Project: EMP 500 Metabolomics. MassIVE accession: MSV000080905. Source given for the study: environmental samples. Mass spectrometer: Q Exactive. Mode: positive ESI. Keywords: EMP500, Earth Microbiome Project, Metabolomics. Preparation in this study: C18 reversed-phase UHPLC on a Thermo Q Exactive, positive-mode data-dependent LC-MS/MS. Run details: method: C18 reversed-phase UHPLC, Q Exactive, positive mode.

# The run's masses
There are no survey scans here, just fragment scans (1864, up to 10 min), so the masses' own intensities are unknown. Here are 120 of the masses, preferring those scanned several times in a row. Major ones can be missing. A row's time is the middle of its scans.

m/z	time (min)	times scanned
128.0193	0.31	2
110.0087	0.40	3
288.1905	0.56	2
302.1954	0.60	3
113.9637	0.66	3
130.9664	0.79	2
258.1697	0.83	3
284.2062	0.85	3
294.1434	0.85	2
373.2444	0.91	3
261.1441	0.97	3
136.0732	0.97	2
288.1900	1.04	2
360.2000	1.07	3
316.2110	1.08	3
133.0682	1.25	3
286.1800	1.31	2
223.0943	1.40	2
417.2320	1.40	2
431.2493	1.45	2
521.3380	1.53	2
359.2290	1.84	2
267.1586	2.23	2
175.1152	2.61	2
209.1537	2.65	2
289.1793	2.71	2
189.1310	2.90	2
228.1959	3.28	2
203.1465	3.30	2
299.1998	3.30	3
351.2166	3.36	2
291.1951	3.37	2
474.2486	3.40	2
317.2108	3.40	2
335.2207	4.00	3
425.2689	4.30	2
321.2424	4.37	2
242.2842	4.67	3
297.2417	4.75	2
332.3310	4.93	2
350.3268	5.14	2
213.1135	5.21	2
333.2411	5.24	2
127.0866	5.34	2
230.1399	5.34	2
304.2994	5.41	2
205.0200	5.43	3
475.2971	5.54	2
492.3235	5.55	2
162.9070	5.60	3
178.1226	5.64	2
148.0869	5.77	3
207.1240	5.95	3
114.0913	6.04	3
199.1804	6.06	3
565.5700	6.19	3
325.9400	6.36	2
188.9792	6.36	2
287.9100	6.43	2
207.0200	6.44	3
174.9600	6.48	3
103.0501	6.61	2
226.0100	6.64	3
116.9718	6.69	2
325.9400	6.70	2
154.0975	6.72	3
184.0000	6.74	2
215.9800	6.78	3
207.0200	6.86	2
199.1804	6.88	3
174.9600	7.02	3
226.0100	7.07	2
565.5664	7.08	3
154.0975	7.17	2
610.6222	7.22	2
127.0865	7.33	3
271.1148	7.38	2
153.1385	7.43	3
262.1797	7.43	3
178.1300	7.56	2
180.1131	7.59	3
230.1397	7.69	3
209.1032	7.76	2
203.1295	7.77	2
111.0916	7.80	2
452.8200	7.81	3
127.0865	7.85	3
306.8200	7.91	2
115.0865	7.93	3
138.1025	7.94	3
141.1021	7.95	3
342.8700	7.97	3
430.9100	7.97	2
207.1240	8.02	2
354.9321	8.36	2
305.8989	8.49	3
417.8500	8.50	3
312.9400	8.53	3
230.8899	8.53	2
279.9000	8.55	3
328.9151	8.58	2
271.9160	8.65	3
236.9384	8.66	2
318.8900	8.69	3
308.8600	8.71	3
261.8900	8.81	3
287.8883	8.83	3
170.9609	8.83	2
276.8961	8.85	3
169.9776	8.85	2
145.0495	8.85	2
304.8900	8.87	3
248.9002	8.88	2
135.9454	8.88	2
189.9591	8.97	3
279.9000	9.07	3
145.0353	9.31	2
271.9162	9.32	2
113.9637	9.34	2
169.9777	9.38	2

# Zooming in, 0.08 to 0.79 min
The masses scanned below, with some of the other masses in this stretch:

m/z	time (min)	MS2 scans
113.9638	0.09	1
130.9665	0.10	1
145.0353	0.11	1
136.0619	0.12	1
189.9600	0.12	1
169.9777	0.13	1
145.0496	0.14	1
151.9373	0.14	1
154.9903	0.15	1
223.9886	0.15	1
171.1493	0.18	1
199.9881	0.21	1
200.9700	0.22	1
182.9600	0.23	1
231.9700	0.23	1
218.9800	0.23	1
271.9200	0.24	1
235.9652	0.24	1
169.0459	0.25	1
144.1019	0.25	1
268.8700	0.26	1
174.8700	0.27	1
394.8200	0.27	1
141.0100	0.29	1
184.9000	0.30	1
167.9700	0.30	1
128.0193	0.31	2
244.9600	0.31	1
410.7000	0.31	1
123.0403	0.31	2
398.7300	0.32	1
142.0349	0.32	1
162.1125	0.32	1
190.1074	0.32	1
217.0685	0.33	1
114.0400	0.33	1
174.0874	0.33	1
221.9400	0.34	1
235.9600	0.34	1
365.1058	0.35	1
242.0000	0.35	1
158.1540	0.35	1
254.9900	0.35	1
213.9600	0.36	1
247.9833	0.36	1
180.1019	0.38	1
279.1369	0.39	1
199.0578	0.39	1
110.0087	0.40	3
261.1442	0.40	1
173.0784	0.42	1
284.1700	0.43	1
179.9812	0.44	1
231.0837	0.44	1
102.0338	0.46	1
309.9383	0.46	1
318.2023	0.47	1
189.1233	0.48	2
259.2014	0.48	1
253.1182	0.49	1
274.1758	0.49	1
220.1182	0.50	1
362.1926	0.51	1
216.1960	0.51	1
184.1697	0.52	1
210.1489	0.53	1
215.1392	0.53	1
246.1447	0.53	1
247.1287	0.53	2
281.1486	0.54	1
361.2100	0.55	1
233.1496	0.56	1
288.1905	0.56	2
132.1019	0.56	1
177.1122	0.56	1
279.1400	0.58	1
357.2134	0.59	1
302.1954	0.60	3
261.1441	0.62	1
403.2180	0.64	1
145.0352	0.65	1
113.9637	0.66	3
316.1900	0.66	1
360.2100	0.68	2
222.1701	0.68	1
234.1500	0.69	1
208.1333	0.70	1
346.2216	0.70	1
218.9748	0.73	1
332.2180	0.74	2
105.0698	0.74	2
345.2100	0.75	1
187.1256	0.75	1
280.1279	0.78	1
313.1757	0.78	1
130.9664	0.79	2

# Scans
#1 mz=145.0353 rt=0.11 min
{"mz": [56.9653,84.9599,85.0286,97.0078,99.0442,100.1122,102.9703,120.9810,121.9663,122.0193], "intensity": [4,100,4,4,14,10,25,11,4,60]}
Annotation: Small ions: 99.0442 C5H7O2+. Formula: undetermined. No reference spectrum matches.

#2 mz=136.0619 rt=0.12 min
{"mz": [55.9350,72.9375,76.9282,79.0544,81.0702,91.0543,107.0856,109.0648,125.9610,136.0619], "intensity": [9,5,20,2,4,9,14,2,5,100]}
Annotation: The ion is C5H6N5+. This scan alone may not settle the call.

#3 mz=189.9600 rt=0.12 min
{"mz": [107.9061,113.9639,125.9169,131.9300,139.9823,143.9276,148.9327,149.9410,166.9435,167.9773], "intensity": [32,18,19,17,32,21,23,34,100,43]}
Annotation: Likely inorganic or metal-containing ion.

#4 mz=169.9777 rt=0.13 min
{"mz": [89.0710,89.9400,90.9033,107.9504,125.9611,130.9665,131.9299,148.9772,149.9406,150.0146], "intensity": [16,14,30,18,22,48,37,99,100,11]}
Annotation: Likely inorganic or metal-containing ion.

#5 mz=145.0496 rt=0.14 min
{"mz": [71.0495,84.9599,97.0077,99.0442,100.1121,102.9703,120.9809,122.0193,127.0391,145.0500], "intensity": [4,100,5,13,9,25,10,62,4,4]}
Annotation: Ion formula probably C6H9O4+. Much of the strong signal is not assigned to this ion.

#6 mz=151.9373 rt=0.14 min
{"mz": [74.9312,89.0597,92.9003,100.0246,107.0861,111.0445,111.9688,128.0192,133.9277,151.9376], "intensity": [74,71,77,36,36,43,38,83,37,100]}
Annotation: Precursor loses H2O to 133.9277. Formula: undetermined. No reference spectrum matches.

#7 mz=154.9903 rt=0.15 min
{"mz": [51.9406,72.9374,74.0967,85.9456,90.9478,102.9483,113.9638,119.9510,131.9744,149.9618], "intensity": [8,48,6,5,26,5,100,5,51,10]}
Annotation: Likely inorganic or metal-containing ion.

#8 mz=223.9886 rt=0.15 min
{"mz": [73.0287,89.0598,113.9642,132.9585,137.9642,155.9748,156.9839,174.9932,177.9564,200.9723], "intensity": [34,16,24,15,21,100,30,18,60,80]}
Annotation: Likely inorganic or metal-containing ion.

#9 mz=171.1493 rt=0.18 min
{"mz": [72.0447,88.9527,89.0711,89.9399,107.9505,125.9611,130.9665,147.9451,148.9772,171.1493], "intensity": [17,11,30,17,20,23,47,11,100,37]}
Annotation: Ion formula probably C9H19N2O+. Much of the strong signal is not assigned to this ion.

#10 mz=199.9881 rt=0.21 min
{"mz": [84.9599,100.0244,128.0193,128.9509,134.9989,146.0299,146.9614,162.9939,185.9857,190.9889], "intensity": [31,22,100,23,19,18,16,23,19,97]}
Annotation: Likely inorganic or metal-containing ion. This scan alone may not settle the call.

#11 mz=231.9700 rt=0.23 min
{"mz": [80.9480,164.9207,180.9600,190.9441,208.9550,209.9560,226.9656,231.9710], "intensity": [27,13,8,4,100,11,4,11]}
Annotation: Likely inorganic or metal-containing ion.

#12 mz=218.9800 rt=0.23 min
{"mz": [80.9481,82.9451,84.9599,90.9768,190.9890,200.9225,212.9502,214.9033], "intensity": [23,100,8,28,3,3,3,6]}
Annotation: Likely inorganic or metal-containing ion.

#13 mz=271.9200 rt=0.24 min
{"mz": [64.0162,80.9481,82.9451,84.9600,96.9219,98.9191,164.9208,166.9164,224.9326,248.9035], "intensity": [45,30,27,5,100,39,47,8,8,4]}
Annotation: Likely inorganic or metal-containing ion.

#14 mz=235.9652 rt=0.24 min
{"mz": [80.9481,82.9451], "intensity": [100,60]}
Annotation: Likely inorganic or metal-containing ion.

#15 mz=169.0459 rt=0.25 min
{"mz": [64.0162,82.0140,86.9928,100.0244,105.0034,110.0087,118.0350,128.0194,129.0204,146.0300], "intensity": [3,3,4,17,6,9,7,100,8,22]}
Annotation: Probably not a sample metabolite as such: magnesium adduct ion, MgC5H9N2O3+.

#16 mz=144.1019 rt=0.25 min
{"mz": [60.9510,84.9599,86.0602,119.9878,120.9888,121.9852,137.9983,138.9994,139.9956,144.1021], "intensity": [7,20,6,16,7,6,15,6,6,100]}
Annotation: Ion formula probably C7H14NO2+.

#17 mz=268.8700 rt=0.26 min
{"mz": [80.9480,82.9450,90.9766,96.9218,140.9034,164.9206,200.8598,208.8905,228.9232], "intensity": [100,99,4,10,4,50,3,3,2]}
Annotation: Likely inorganic or metal-containing ion.

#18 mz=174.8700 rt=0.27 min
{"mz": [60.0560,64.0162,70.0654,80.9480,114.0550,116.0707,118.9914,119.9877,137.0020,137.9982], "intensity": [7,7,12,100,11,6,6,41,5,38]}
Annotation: Likely inorganic or metal-containing ion.

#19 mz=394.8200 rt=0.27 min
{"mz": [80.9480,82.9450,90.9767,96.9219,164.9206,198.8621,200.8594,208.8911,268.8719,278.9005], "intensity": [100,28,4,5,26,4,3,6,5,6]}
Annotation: Likely inorganic or metal-containing ion.

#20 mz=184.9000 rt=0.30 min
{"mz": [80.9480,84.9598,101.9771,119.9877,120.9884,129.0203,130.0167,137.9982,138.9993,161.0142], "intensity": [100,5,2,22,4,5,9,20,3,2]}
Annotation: Likely inorganic or metal-containing ion. This scan alone may not settle the call.

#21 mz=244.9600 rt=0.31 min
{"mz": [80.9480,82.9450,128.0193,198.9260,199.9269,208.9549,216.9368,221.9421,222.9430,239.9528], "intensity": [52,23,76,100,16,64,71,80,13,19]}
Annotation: Likely inorganic or metal-containing ion.

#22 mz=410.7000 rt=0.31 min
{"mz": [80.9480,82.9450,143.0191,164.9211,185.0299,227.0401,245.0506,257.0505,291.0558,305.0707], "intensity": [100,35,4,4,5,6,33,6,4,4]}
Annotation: Likely inorganic or metal-containing ion.

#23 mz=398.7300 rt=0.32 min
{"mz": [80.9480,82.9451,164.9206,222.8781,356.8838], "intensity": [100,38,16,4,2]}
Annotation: Likely inorganic or metal-containing ion.

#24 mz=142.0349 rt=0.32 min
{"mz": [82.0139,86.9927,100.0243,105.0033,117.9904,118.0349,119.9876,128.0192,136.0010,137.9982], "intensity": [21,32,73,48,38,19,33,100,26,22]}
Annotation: Probably not a sample metabolite as such: magnesium adduct ion, MgC4H8NO3+.

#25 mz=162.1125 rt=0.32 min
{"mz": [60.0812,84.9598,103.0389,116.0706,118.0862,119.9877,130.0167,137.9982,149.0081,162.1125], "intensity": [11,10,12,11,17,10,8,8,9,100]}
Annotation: The ion is C7H16NO3+.

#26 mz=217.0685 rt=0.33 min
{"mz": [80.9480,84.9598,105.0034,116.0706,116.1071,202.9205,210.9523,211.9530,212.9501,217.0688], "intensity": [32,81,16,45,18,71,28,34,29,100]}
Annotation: Formula: undetermined. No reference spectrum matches.

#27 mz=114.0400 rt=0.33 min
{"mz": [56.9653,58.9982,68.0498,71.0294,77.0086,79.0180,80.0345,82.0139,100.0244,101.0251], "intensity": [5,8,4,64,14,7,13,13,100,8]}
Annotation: Precursor loses CH4O to 82.0139. Formula: undetermined. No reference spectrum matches.

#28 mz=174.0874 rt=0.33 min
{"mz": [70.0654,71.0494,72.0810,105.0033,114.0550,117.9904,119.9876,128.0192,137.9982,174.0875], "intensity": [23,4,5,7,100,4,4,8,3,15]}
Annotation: Likely formula C6H11N3O3 ([M+H]+, ion C6H12N3O3+). This scan alone may not settle the call.
Candidates for C6H11N3O3 [M+H]+, with the chance of each: 2-oxoarginine, N=C(N)NCCCC(=O)C(=O)O: 43%; none of these: 57%
Peak assignments: 174.0875 = precursor; 114.0550 = C5H8NO2+ (CH4N2O lost); 72.0810 = C4H10N+; 70.0654 = C4H8N+

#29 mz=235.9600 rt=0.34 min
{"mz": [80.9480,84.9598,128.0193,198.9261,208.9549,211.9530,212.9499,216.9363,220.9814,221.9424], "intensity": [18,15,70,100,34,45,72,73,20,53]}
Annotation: Likely inorganic or metal-containing ion.

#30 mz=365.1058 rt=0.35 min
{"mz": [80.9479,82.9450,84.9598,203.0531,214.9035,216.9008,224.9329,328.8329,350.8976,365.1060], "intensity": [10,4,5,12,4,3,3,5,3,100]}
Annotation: Ion formula probably C12H22NaO11+.

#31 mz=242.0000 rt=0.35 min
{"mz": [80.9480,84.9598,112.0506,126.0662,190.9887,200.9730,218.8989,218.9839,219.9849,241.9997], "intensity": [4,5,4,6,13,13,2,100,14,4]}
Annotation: Likely inorganic or metal-containing ion.

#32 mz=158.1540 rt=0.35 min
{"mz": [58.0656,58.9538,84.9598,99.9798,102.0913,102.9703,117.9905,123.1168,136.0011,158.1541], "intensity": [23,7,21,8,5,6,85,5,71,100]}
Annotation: Ion formula probably C9H20NO+. Much of the strong signal is not assigned to this ion.

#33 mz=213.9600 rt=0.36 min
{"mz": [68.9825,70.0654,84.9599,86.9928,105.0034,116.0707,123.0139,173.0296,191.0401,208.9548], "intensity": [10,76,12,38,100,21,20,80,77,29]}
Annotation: Formula: undetermined. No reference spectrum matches.

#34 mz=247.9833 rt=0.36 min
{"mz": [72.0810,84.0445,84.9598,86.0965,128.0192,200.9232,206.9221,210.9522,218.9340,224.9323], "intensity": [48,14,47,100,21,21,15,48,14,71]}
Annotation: Formula: undetermined. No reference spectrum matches.

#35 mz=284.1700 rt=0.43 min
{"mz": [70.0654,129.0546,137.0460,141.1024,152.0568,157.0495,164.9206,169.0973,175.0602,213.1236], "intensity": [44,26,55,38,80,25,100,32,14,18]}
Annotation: The ion is C11H26NO7+. This scan alone may not settle the call.

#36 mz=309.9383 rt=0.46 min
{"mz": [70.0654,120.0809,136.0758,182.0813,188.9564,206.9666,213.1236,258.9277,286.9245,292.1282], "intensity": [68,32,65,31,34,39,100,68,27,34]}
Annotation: Likely inorganic or metal-containing ion. This scan alone may not settle the call.

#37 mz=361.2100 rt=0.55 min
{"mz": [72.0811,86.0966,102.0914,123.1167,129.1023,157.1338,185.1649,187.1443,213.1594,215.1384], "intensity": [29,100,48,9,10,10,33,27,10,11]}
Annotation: Likely formula C15H28N4O6 ([M+H]+, ion C15H29N4O6+).
Peak assignments: 215.1384 = C10H19N2O3+; 213.1594 = C11H21N2O2+; 187.1443 = C9H19N2O2+; 185.1649 = C10H21N2O+; 157.1338 = C8H17N2O+; 129.1023 = C6H13N2O+; 123.1167 = C9H15+; 102.0914 = C5H12NO+; 86.0966 = C5H12N+; 72.0811 = C4H10N+

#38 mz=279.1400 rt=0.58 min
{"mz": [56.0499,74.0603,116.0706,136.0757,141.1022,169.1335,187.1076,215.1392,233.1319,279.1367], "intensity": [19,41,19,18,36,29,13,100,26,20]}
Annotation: Likely formula C11H22N2O4S ([M+H]+, ion C11H23N2O4S+).
Peak assignments: 279.1367 = precursor; 233.1319 = C10H21N2O2S+ (CH2O2 lost); 215.1392 = C10H19N2O3+ (CH4OS lost); 187.1076 = C8H15N2O3+ (C3H8OS lost); 169.1335 = C9H17N2O+; 141.1022 = C7H13N2O+; 136.0757 = C8H10NO+; 116.0706 = C5H10NO2+; 74.0603 = C3H8NO+; 56.0499 = C3H6N+

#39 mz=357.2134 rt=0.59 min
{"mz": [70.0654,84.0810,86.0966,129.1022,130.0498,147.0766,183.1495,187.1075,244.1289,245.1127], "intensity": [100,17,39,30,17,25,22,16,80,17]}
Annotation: Likely formula C16H28N4O5 ([M+H]+, ion C16H29N4O5+).
Candidates for C16H28N4O5 [M+H]+, with the chance of each: Leu-Pro-Gln, CC(C)CC(N)C(=O)N1CCCC1C(=O)NC(CCC(N)=O)C(=O)O: 24%; Ile-Pro-Gln, CCC(C)C(N)C(=O)N1CCCC1C(=O)NC(CCC(N)=O)C(=O)O: 15%; none of these: 61%
Peak assignments: 245.1127 = C10H17N2O5+; 244.1289 = C10H18N3O4+; 187.1075 = C8H15N2O3+; 183.1495 = C10H19N2O+; 147.0766 = C5H11N2O3+; 130.0498 = C5H8NO3+; 129.1022 = C6H13N2O+; 86.0966 = C5H12N+; 84.0810 = C5H10N+; 70.0654 = C4H8N+

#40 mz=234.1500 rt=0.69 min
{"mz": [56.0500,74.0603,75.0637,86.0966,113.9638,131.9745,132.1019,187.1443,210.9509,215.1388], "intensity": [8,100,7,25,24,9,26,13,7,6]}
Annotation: Small ions: 86.0966 C5H12N+, 74.0603 C3H8NO+, 56.0500 C3H6N+. Formula: undetermined. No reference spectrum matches.

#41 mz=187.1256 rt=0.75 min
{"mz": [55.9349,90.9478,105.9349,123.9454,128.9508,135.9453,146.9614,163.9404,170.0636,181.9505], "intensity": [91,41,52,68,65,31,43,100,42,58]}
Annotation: Likely inorganic or metal-containing ion. This scan alone may not settle the call.

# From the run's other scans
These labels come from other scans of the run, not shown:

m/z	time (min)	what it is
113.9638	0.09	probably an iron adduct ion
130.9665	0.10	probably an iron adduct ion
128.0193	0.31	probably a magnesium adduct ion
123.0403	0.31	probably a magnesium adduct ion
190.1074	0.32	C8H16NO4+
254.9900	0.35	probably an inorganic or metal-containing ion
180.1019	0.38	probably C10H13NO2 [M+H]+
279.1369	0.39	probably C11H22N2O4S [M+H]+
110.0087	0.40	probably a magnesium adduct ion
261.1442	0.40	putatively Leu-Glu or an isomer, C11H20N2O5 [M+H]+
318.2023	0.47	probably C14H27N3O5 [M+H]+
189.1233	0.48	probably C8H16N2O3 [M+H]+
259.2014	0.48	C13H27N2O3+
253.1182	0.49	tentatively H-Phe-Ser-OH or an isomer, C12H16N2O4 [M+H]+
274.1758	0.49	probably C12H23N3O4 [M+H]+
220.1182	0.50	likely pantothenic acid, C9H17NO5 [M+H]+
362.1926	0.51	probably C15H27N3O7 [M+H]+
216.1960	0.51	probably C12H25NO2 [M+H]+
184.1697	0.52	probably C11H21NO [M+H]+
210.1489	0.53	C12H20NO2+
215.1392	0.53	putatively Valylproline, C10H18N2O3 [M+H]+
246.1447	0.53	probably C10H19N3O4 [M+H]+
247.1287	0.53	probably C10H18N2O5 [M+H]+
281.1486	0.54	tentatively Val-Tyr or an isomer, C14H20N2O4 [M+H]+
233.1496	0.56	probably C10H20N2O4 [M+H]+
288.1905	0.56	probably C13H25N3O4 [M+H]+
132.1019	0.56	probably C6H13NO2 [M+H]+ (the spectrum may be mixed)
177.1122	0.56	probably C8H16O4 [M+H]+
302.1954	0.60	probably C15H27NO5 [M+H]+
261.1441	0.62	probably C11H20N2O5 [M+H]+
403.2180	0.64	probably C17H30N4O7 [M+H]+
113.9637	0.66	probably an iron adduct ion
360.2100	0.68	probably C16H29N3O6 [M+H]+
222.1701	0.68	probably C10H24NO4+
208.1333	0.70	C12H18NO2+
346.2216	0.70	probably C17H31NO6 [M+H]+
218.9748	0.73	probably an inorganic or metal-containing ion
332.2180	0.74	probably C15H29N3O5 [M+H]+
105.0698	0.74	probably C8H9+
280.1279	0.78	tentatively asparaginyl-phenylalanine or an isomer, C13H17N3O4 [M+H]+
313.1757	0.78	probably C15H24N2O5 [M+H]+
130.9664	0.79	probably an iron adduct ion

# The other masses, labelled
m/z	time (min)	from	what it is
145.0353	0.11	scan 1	unknown
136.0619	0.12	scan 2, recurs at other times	probably C5H6N5+ (perhaps background, or a peak's tail)
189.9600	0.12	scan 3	probably an inorganic or metal-containing ion
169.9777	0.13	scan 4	probably an inorganic or metal-containing ion
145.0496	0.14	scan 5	tentatively C6H9O4+ (the spectrum may be mixed)
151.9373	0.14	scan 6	unknown
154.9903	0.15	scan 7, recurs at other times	probably an inorganic or metal-containing ion (perhaps background, or a peak's tail)
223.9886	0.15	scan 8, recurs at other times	probably an inorganic or metal-containing ion (perhaps background, or a peak's tail)
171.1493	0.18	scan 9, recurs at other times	tentatively C9H19N2O+ (the spectrum may be mixed) (perhaps background, or a peak's tail)
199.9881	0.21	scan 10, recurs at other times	probably an inorganic or metal-containing ion (perhaps background, or a peak's tail)
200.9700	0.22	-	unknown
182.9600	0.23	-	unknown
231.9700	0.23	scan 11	probably an inorganic or metal-containing ion
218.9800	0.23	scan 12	probably an inorganic or metal-containing ion
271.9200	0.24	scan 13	probably an inorganic or metal-containing ion
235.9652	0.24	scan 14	probably an inorganic or metal-containing ion
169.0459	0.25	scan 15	probably a magnesium adduct ion
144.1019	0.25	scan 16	tentatively C7H14NO2+
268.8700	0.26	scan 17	probably an inorganic or metal-containing ion
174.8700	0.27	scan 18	probably an inorganic or metal-containing ion
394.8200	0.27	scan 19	probably an inorganic or metal-containing ion
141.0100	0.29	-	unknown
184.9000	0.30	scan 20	probably an inorganic or metal-containing ion
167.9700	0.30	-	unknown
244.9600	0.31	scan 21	probably an inorganic or metal-containing ion
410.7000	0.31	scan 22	probably an inorganic or metal-containing ion
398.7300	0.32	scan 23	probably an inorganic or metal-containing ion
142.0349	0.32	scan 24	probably a magnesium adduct ion
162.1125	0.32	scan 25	probably C7H16NO3+
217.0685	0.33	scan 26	unknown
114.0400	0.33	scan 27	unknown
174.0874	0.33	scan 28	probably C6H11N3O3 [M+H]+
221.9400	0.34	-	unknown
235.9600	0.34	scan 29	probably an inorganic or metal-containing ion
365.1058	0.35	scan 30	tentatively C12H22NaO11+
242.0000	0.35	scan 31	probably an inorganic or metal-containing ion
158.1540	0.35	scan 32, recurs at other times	tentatively C9H20NO+ (the spectrum may be mixed) (perhaps background, or a peak's tail)
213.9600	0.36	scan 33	unknown
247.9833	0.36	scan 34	unknown
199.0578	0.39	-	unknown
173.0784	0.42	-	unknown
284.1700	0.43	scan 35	probably C11H26NO7+
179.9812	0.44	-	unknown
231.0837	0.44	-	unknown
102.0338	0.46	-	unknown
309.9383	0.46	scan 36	probably an inorganic or metal-containing ion
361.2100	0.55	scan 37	probably C15H28N4O6 [M+H]+
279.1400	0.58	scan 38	probably C11H22N2O4S [M+H]+
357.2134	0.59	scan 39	probably C16H28N4O5 [M+H]+
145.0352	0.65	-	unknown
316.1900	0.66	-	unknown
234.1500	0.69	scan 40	unknown
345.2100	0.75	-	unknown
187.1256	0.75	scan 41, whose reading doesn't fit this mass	unknown